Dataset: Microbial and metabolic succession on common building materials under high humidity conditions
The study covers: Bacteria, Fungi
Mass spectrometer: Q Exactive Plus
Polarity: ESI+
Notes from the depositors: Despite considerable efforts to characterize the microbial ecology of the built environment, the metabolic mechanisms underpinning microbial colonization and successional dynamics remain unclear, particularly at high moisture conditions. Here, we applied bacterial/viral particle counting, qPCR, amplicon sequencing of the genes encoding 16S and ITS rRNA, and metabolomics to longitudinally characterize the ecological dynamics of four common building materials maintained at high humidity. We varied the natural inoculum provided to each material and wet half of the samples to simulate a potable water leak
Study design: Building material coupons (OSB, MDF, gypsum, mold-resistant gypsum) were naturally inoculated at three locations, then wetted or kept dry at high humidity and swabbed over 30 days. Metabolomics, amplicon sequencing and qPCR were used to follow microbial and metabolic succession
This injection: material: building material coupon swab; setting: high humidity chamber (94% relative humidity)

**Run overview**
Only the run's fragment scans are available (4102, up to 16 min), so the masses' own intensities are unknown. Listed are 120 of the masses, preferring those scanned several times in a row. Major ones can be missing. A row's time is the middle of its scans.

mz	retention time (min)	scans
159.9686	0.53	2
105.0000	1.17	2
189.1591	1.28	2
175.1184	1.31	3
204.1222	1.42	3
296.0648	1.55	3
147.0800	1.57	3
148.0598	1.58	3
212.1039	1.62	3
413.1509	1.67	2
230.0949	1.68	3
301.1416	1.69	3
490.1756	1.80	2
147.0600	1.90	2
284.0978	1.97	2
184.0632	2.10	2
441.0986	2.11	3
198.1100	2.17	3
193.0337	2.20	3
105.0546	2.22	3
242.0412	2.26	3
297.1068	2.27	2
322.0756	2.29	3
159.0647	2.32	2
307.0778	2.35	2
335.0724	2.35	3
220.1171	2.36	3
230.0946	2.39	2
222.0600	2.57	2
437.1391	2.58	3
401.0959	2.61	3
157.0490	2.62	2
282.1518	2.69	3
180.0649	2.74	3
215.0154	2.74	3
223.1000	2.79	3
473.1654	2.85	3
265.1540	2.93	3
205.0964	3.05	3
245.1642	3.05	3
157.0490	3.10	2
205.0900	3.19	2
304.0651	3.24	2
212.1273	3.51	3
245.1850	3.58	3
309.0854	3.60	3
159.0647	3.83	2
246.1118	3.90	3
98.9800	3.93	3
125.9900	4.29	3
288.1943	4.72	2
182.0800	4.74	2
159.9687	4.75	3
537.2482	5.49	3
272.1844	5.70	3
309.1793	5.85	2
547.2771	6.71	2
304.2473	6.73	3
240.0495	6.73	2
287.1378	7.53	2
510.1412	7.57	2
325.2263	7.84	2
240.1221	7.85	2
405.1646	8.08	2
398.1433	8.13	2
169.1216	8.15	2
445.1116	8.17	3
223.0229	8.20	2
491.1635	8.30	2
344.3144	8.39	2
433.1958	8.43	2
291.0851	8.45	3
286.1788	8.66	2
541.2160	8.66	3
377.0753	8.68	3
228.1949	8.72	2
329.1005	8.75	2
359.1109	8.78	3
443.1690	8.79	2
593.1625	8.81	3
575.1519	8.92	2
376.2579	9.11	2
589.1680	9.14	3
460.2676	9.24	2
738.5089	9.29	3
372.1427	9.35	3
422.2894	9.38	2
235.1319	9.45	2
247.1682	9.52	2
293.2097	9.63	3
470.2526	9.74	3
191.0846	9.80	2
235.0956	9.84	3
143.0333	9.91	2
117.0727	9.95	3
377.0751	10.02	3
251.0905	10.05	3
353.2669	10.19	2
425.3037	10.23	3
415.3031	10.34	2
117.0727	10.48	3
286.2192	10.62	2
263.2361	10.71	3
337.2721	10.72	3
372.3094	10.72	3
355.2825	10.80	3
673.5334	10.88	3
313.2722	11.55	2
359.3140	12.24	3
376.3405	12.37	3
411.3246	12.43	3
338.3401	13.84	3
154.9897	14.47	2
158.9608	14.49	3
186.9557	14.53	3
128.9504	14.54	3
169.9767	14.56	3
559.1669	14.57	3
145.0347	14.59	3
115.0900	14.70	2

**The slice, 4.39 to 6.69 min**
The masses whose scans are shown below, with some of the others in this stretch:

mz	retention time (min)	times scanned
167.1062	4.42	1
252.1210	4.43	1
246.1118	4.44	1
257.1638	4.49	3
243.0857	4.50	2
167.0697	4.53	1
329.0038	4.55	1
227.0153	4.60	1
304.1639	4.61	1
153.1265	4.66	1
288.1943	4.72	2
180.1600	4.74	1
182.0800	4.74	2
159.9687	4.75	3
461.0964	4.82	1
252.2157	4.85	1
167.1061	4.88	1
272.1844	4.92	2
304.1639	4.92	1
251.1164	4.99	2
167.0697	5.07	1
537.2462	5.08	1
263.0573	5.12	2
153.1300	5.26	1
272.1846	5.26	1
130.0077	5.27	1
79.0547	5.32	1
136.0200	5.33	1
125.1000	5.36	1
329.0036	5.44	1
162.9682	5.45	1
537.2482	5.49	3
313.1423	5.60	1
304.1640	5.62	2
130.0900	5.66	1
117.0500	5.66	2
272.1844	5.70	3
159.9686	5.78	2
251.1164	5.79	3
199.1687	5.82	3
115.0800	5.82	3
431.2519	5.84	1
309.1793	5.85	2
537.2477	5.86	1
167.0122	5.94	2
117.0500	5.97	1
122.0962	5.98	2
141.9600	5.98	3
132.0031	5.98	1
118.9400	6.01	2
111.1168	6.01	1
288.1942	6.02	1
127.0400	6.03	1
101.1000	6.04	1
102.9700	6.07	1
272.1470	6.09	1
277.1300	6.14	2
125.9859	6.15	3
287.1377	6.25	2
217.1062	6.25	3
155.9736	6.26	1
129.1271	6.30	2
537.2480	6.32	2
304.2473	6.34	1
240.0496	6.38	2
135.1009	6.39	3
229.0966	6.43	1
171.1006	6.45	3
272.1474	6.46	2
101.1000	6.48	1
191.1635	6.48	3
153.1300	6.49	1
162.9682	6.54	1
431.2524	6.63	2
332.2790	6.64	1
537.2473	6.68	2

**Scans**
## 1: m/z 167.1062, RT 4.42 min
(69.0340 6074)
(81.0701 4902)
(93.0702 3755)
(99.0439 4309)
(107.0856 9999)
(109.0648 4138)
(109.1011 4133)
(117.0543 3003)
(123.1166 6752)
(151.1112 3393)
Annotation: Ion formula C10H15O2+; adduct and structure open. (p = 0.98).
Peak assignments: 123.1166 = C9H15+ (CO2 lost); 109.1011 = C8H13+ (C2H2O2 lost); 109.0648 = C7H9O+ (C3H6O lost); 107.0856 = C8H11+ (C2H4O2 lost); 99.0439 = C5H7O2+ (C5H8 lost); 93.0702 = C7H9+ (C3H6O2 lost); 81.0701 = C6H9+ (C4H6O2 lost); 69.0340 = C4H5O+ (C6H10O lost)

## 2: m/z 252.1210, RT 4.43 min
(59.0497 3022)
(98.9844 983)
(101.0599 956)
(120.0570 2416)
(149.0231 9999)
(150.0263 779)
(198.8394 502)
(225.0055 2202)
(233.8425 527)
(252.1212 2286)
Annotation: Ion formula probably C13H18NO4+. The call may need more than this one scan. (p = 0.62).
Peak assignments: 252.1212 = C13H18NO4+ (precursor); 149.0231 = C8H5O3+ (C5H13NO lost); 120.0570 = C8H8O+•; 101.0599 = C5H9O2+ (C8H9NO2 lost); 59.0497 = C3H7O+ (C10H11NO3 lost)

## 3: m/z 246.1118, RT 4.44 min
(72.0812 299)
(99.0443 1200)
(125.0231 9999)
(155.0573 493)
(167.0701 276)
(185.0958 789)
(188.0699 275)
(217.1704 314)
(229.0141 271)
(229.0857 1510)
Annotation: Ion formula C14H16NO3+; adduct and structure open. (p = 0.99). Likely class: Kavalactones.
Peak assignments: 229.0857 = C14H13O3+ (NH3 lost); 185.0958 = C13H13O+ (CH3NO2 lost); 125.0231 = C6H5O3+ (C8H11N lost); 99.0443 = C5H7O2+ (C9H9NO lost)

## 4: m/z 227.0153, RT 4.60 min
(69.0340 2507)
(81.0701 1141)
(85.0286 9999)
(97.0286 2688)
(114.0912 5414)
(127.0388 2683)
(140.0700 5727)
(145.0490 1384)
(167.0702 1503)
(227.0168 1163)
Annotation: Low-mass fragments fit 127.0388 C6H7O3+, 97.0286 C5H5O2+, 85.0286 C4H5O2+, 69.0340 C4H5O+.

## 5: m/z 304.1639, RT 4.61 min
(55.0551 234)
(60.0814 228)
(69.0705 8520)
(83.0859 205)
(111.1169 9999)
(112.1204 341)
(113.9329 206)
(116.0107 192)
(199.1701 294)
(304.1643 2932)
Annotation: Low-mass fragments fit 111.1169 C8H15+, 69.0705 C5H9+. Formula candidates: C12H28NNaO4P+ 0.11.

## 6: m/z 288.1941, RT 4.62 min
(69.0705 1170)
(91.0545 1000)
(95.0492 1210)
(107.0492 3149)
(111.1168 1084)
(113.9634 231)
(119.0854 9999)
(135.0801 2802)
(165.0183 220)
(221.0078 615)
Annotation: Ion C18H26NO2+, likely [M+NH4]+ of C18H22O2; structure open. (p = 0.97). Likely class: Benzene and substituted derivatives.
Possible structures for C18H22O2 [M+NH4]+ (probability): Dicumyl peroxide, CC(C)(OOC(C)(C)c1ccccc1)c1ccccc1 0.10; something else 0.90
Peak assignments: 135.0801 = C9H11O+ (C9H15NO lost); 119.0854 = C9H11+ (C9H15NO2 lost); 111.1168 = C8H15+ (C10H11NO2 lost); 107.0492 = C7H7O+ (C11H19NO lost); 95.0492 = C6H7O+ (C12H19NO lost); 91.0545 = C7H7+ (C11H19NO2 lost); 69.0705 = C5H9+

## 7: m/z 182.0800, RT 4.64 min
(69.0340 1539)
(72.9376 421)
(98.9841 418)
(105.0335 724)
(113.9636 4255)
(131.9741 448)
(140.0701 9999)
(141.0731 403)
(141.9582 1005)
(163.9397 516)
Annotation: Ion C9H12NO3+, likely [M+H]+ of C9H11NO3; structure open. (p = 0.89).
Peak assignments: 140.0701 = C7H10NO2+ (C2H2O lost); 105.0335 = C7H5O+ (C2H7NO2 lost); 69.0340 = C4H5O+ (C5H7NO2 lost)

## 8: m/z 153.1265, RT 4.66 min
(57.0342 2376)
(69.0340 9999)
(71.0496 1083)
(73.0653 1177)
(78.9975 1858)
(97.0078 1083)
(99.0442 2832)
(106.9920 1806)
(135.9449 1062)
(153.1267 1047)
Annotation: Ion formula C10H17O+; adduct and structure open. (p = 1.00).
Peak assignments: 153.1267 = C10H17O+ (precursor); 73.0653 = C4H9O+ (C6H8 lost); 71.0496 = C4H7O+ (C6H10 lost); 69.0340 = C4H5O+ (C6H12 lost); 57.0342 = C3H5O+ (C7H12 lost)

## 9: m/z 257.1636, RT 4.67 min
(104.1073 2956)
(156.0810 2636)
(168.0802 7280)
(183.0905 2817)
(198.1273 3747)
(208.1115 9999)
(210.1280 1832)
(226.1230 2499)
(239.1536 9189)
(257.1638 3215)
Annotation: Tentative: Chanoclavine-I (C16H20N2O, [M+H]+), CNC1Cc2c[nH]c3cccc(c23)C1C=C(C)CO, or a close isomer. (Ergoline and derivatives).
Peak assignments: 257.1638 = C16H21N2O+ (precursor); 239.1536 = C16H19N2+ (H2O lost); 226.1230 = C15H16NO+ (CH5N lost); 208.1115 = C15H14N+; 198.1273 = C14H16N+ (C2H5NO lost); 183.0905 = C12H11N2+ (C4H10O lost); 168.0802 = C12H10N+ (C4H11NO lost); 156.0810 = C11H10N+ (C5H11NO lost)

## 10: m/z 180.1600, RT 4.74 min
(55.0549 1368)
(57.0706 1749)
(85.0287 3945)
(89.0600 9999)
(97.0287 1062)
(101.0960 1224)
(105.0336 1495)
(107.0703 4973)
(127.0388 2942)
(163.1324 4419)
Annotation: Low-mass fragments fit 163.1324 C8H19O3+, 107.0703 C4H11O3+.

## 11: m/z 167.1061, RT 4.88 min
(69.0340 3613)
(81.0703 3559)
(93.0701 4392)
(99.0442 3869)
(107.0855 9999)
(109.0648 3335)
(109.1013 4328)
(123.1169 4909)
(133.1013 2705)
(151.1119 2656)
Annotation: Ion C10H15O2+, likely [M+H]+ of C10H14O2; structure open. (p = 0.74).
Possible structures for C10H14O2 [M+H]+ (probability): Nepetalactone, CC1=COC(=O)C2C(C)CCC12 0.07; Wine lactone, CC1=CC2OC(=O)C(C)C2CC1 0.04; something else 0.89
Peak assignments: 123.1169 = C9H15+ (CO2 lost); 109.1013 = C8H13+ (C2H2O2 lost); 109.0648 = C7H9O+ (C3H6O lost); 107.0855 = C8H11+ (C2H4O2 lost); 99.0442 = C5H7O2+ (C5H8 lost); 93.0701 = C7H9+ (C3H6O2 lost); 81.0703 = C6H9+ (C4H6O2 lost); 69.0340 = C4H5O+ (C6H10O lost)

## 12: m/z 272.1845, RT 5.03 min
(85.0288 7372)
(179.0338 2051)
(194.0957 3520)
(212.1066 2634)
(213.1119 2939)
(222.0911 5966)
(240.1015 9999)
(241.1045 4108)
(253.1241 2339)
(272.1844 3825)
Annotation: Lipid: CAR 7:1 (C14H25NO4, [M+H]+).
Peak assignments: 272.1844 = C14H26NO4+ (precursor); 213.1119 = C11H17O4+ (C3H9N lost); 85.0288 = C4H5O2+ (C10H21NO2 lost)

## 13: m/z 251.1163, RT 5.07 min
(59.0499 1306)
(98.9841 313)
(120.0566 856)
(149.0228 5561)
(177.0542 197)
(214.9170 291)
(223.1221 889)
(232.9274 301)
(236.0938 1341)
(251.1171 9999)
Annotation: Ion formula probably C16H15N2O+. This ion alone may not settle the call.

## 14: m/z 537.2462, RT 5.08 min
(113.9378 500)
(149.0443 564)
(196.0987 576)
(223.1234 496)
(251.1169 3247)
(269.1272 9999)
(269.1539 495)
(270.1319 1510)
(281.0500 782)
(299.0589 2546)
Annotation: Ion formula C32H33N4O4+; adduct and structure open. (p = 0.96).
Peak assignments: 269.1539 = C18H21O2+; 269.1272 = C16H17N2O2+; 251.1169 = C16H15N2O+; 223.1234 = C15H15N2+

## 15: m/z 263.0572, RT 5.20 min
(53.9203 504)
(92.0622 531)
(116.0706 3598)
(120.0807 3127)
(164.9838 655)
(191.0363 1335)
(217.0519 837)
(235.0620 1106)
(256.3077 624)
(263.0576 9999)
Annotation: Losses from the precursor: CO to 235.0620, CH2O2 to 217.0519. Formula candidates: C13H12ClN2O2+ 0.88; C12H12N2O3P+ 0.10. The first would be C13H11ClN2O2 as [M+H]+. Assuming C13H12ClN2O2+: assigned product ions: 235.0620 C12H12ClN2O+, 217.0519 C12H10ClN2+, 191.0363 C10H8ClN2+, 120.0807 C8H10N+.

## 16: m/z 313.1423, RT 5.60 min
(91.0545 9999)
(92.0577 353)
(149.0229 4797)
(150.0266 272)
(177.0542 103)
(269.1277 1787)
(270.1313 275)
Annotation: Benzyl butyl phthalate, CCCCOC(=O)c1ccccc1C(=O)OCc1ccccc1 or a close isomer (C19H20O4, [M+H]+). (p = 0.97). Likely class: Benzene and substituted derivatives.
Possible structures for C19H20O4 [M+H]+ (probability): Benzyl butyl phthalate, CCCCOC(=O)c1ccccc1C(=O)OCc1ccccc1 0.48; something else 0.52
Peak assignments: 149.0229 = C8H5O3+ (C11H16O lost); 91.0545 = C7H7+

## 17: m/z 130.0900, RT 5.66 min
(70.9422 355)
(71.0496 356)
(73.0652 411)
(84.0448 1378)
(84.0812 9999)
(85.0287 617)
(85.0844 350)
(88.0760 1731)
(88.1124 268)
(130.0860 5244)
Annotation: No confident match or formula.

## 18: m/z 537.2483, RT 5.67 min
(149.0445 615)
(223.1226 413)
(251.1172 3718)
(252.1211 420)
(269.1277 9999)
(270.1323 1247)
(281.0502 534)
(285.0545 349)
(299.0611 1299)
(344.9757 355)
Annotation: Ion formula C32H33N4O4+; adduct and structure open. (p = 0.96).
Peak assignments: 269.1277 = C16H17N2O2+; 251.1172 = C16H15N2O+; 223.1226 = C15H15N2+

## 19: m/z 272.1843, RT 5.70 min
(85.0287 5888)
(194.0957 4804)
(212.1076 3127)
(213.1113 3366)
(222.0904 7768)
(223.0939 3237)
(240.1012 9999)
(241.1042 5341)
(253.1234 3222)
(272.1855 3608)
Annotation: Ion formula probably C14H26NO4+. Much of the strong signal is not assigned to this ion.

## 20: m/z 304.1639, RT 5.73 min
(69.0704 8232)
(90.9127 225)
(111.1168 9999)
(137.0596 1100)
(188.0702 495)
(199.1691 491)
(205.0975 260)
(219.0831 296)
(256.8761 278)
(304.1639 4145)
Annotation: Low-mass fragments fit 111.1168 C8H15+, 69.0704 C5H9+. Formula candidates: C12H28NNaO4P+ 0.11.

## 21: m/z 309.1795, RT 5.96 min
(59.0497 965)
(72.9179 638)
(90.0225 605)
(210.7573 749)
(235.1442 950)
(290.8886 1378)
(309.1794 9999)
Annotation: Ion formula probably C16H25N2O4+.

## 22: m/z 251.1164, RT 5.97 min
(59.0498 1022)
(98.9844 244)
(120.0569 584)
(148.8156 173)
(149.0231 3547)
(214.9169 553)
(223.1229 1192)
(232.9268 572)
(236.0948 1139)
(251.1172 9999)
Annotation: Losses from the precursor: CO to 223.1229. Low-mass fragments fit 59.0498 C3H7O+.

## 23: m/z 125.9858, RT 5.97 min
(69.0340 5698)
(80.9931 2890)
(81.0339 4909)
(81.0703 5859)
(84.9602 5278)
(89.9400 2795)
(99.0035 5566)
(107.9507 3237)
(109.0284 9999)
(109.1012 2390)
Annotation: No confident match or formula.

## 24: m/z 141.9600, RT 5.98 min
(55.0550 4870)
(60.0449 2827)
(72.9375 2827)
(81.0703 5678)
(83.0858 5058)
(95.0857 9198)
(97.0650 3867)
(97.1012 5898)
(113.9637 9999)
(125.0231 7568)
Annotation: No confident match or formula.

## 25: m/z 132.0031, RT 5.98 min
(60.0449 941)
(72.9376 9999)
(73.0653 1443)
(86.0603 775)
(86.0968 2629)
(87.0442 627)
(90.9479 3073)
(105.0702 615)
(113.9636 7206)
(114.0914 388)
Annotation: No annotation.

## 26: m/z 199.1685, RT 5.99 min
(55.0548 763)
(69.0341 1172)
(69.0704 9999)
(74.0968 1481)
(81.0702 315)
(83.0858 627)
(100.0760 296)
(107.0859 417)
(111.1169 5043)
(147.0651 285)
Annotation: Ion C12H23O2+, likely [M+H]+ of C12H22O2; structure open. (p = 0.89).
Peak assignments: 111.1169 = C8H15+ (C4H8O2 lost); 107.0859 = C8H11+; 83.0858 = C6H11+ (C6H12O2 lost); 69.0704 = C5H9+ (C7H14O2 lost); 69.0341 = C4H5O+ (C8H18O lost); 55.0548 = C4H7+ (C8H16O2 lost)

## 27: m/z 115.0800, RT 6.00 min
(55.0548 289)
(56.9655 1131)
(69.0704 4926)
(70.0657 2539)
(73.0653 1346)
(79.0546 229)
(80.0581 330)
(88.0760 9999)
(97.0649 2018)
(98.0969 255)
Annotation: Unassigned.

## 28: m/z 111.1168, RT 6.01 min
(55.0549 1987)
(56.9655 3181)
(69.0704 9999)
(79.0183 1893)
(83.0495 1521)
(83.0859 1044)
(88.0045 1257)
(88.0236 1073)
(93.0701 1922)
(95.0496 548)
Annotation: Ion formula probably C8H15+. This scan alone may not settle the call. (p = 0.81).
Peak assignments: 83.0859 = C6H11+ (C2H4 lost); 69.0704 = C5H9+ (C3H6 lost); 55.0549 = C4H7+ (C4H8 lost)

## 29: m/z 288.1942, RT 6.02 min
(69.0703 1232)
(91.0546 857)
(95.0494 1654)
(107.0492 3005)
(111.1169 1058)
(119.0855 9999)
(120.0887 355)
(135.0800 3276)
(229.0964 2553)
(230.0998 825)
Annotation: Ion C18H26NO2+, likely [M+NH4]+ of C18H22O2; structure open. (p = 0.95). Likely class: Benzene and substituted derivatives.
Possible structures for C18H22O2 [M+NH4]+ (probability): Dicumyl peroxide, CC(C)(OOC(C)(C)c1ccccc1)c1ccccc1 0.10; something else 0.90
Peak assignments: 135.0800 = C9H11O+ (C9H15NO lost); 119.0855 = C9H11+ (C9H15NO2 lost); 111.1169 = C8H15+ (C10H11NO2 lost); 107.0492 = C7H7O+ (C11H19NO lost); 95.0494 = C6H7O+ (C12H19NO lost); 91.0546 = C7H7+ (C11H19NO2 lost); 69.0703 = C5H9+

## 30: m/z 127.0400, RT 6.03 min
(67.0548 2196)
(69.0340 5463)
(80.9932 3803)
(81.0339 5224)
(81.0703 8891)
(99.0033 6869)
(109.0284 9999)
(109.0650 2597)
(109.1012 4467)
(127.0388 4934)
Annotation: Ion formula C6H7O3+; adduct and structure open.

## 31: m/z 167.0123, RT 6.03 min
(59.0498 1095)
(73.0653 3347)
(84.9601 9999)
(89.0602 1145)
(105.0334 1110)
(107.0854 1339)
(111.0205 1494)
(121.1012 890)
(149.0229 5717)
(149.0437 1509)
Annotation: Low-mass fragments fit 59.0498 C3H7O+.

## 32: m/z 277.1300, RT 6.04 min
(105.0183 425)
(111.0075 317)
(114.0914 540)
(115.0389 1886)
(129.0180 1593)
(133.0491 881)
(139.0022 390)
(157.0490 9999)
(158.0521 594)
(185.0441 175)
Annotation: Low-mass fragments fit 115.0389 C5H7O3+, 114.0914 C6H12NO+.

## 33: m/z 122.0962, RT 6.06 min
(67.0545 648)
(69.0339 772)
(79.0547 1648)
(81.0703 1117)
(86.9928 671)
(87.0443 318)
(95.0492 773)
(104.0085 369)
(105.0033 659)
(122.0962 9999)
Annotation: Ion formula C8H12N+; adduct and structure open.

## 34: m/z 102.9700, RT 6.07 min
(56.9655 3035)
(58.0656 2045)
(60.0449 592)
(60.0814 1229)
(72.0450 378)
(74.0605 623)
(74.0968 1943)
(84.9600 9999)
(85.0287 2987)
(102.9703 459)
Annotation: Reads as inorganic or metal-containing ion. This scan alone may not settle the call. (p = 0.78)

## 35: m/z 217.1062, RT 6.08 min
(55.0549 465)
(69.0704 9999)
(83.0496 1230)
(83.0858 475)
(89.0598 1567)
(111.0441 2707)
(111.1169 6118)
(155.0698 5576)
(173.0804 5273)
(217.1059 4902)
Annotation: Ion C10H17O5+, likely [M+H]+ of C10H16O5; structure open. (p = 0.88).
Peak assignments: 217.1059 = C10H17O5+ (precursor); 173.0804 = C8H13O4+ (C2H4O lost); 155.0698 = C8H11O3+ (C2H6O2 lost); 111.1169 = C8H15+ (C2H2O5 lost); 111.0441 = C6H7O2+ (C4H10O3 lost); 89.0598 = C4H9O2+ (C6H8O3 lost); 83.0858 = C6H11+ (C4H6O5 lost); 83.0496 = C5H7O+ (C5H10O4 lost); 69.0704 = C5H9+ (C5H8O5 lost); 55.0549 = C4H7+ (C6H10O5 lost)

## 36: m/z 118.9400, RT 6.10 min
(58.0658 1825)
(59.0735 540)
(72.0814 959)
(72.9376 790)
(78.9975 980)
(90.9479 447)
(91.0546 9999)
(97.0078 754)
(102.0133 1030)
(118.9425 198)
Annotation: Not annotated.

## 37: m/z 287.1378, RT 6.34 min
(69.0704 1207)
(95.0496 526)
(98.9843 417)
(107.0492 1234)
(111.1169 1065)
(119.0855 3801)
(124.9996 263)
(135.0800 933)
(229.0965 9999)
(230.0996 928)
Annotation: Ion formula probably C16H19N2O3+. This ion alone may not settle the call. (p = 0.61).
Peak assignments: 229.0965 = C13H13N2O2+ (C3H6O lost); 135.0800 = C9H11O+ (C7H8N2O2 lost); 119.0855 = C9H11+ (C7H8N2O3 lost); 111.1169 = C8H15+ (C8H4N2O3 lost); 107.0492 = C7H7O+ (C9H12N2O2 lost); 95.0496 = C6H7O+ (C10H12N2O2 lost); 69.0704 = C5H9+

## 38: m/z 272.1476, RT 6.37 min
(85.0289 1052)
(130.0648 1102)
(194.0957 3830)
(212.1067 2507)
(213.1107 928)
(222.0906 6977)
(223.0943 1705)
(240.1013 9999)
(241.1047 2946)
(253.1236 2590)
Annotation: Low-mass fragments fit 130.0648 C9H8N+.

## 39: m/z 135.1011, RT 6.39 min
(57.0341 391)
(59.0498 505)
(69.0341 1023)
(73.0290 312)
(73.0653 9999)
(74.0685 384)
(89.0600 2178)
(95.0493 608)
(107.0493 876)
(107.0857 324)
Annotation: Ion formula C6H15O3+; adduct and structure open. (p = 1.00). Likely class: Organooxygen compounds.
Peak assignments: 89.0600 = C4H9O2+ (C2H6O lost); 73.0653 = C4H9O+ (C2H6O2 lost); 69.0341 = C4H5O+; 59.0498 = C3H7O+ (C3H8O2 lost)

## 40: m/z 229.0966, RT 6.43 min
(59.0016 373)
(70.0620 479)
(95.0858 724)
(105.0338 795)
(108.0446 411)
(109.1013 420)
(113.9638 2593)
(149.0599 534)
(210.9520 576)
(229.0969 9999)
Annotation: Low-mass fragments fit 109.1013 C8H13+, 108.0446 C6H6NO+, 95.0858 C7H11+.

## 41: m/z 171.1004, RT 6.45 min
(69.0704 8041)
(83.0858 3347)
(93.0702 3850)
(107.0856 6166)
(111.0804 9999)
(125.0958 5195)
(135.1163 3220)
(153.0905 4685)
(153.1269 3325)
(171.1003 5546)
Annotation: Ion C9H15O3+, likely [M+H]+ of C9H14O3; structure open. (p = 0.93).
Possible structures for C9H14O3 [M+H]+ (probability): 4-hydroxybut-2-enyl 2-methylbut-2-enoate, CC=C(C)C(=O)OCC=CCO 0.18; [(Z)-hex-2-enyl] 2-oxopropanoate, CCCC=CCOC(=O)C(C)=O 0.04; something else 0.78
Peak assignments: 171.1003 = C9H15O3+ (precursor); 153.0905 = C9H13O2+ (H2O lost); 125.0958 = C8H13O+ (CH2O2 lost); 111.0804 = C7H11O+ (C2H4O2 lost); 107.0856 = C8H11+ (CH2O2 + H2O lost); 93.0702 = C7H9+ (C2H6O3 lost); 83.0858 = C6H11+ (C3H4O3 lost); 69.0704 = C5H9+ (C4H6O3 lost)

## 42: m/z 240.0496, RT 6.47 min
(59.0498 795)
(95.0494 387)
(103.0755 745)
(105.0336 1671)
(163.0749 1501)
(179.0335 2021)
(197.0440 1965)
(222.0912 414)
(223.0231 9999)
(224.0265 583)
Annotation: Ion formula C10H10NO6+; adduct and structure open. (p = 0.99).
Peak assignments: 223.0231 = C10H7O6+ (NH3 lost); 197.0440 = C9H9O5+ (HNCO lost); 179.0335 = C9H7O4+ (CH3NO2 lost); 105.0336 = C7H5O+ (C3H5NO5 lost)

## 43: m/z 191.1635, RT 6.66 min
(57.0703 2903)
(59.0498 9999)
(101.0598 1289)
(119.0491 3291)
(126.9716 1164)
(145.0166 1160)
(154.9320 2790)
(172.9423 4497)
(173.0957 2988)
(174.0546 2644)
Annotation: Ion formula probably C10H23O3+. Much of the strong signal is not assigned to this ion.

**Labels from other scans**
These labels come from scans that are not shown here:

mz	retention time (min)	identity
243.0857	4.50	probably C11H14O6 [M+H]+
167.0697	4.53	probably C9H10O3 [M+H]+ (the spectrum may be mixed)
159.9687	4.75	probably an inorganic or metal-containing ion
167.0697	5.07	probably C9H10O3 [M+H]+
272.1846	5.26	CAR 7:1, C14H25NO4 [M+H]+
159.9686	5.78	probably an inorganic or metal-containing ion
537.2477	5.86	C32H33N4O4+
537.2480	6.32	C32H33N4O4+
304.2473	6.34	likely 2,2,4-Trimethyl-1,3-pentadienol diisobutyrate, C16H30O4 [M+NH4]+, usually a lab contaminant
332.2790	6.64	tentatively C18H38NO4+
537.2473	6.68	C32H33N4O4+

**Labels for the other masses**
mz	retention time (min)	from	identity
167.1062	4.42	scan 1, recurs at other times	C10H15O2+ (perhaps background, or a peak's tail)
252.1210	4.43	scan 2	tentatively C13H18NO4+
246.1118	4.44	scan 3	C14H16NO3+
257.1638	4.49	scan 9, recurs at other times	tentatively Chanoclavine-I or an isomer, C16H20N2O [M+H]+ (perhaps background, or a peak's tail)
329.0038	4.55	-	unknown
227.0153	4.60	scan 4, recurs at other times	unknown (perhaps background, or a peak's tail)
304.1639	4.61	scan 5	unknown
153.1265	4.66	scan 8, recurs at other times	C10H17O+ (perhaps background, or a peak's tail)
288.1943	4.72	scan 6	probably C18H22O2 [M+NH4]+
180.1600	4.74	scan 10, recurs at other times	unknown (perhaps background, or a peak's tail)
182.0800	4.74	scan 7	probably C9H11NO3 [M+H]+
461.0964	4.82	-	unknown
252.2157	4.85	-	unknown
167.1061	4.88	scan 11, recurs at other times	probably C10H14O2 [M+H]+ (perhaps background, or a peak's tail)
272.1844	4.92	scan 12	CAR 7:1, C14H25NO4 [M+H]+
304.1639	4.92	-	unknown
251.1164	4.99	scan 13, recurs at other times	tentatively C16H15N2O+ (perhaps background, or a peak's tail)
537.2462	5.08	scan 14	C32H33N4O4+
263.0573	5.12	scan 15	unknown
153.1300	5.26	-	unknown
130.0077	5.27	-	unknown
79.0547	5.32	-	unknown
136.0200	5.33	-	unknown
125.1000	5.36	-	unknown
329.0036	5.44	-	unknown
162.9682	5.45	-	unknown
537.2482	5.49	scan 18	C32H33N4O4+
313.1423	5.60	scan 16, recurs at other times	Benzyl butyl phthalate or an isomer, C19H20O4 [M+H]+, usually a lab contaminant (perhaps background, or a peak's tail)
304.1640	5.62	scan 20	unknown
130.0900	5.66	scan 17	unknown
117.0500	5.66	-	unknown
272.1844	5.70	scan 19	tentatively C14H26NO4+ (the spectrum may be mixed)
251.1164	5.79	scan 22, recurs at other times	unknown (perhaps background, or a peak's tail)
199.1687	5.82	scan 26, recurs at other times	probably C12H22O2 [M+H]+ (perhaps background, or a peak's tail)
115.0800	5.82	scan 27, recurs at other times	unknown (perhaps background, or a peak's tail)
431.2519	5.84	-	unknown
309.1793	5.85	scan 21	tentatively C16H25N2O4+
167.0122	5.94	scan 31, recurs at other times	unknown (perhaps background, or a peak's tail)
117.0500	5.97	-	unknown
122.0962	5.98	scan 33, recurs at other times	probably C8H12N+ (perhaps background, or a peak's tail)
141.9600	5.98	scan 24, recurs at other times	unknown (perhaps background, or a peak's tail)
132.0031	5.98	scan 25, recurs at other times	unknown (perhaps background, or a peak's tail)
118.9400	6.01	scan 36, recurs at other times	unknown (perhaps background, or a peak's tail)
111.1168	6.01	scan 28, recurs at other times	tentatively C8H15+ (perhaps background, or a peak's tail)
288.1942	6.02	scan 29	probably C18H22O2 [M+NH4]+
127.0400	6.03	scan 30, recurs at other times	probably C6H7O3+ (perhaps background, or a peak's tail)
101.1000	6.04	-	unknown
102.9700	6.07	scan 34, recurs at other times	probably an inorganic or metal-containing ion (perhaps background, or a peak's tail)
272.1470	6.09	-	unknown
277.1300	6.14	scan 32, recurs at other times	unknown (perhaps background, or a peak's tail)
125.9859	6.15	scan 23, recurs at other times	unknown (perhaps background, or a peak's tail)
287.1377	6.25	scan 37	tentatively C16H19N2O3+
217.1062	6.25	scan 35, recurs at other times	probably C10H16O5 [M+H]+ (perhaps background, or a peak's tail)
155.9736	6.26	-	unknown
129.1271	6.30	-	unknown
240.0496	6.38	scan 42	C10H10NO6+
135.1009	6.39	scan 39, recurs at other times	C6H15O3+ (perhaps background, or a peak's tail)
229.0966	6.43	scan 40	unknown
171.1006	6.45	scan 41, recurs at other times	probably C9H14O3 [M+H]+ (perhaps background, or a peak's tail)
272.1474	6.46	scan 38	unknown
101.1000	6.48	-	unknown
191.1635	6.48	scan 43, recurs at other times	tentatively C10H23O3+ (the spectrum may be mixed) (perhaps background, or a peak's tail)
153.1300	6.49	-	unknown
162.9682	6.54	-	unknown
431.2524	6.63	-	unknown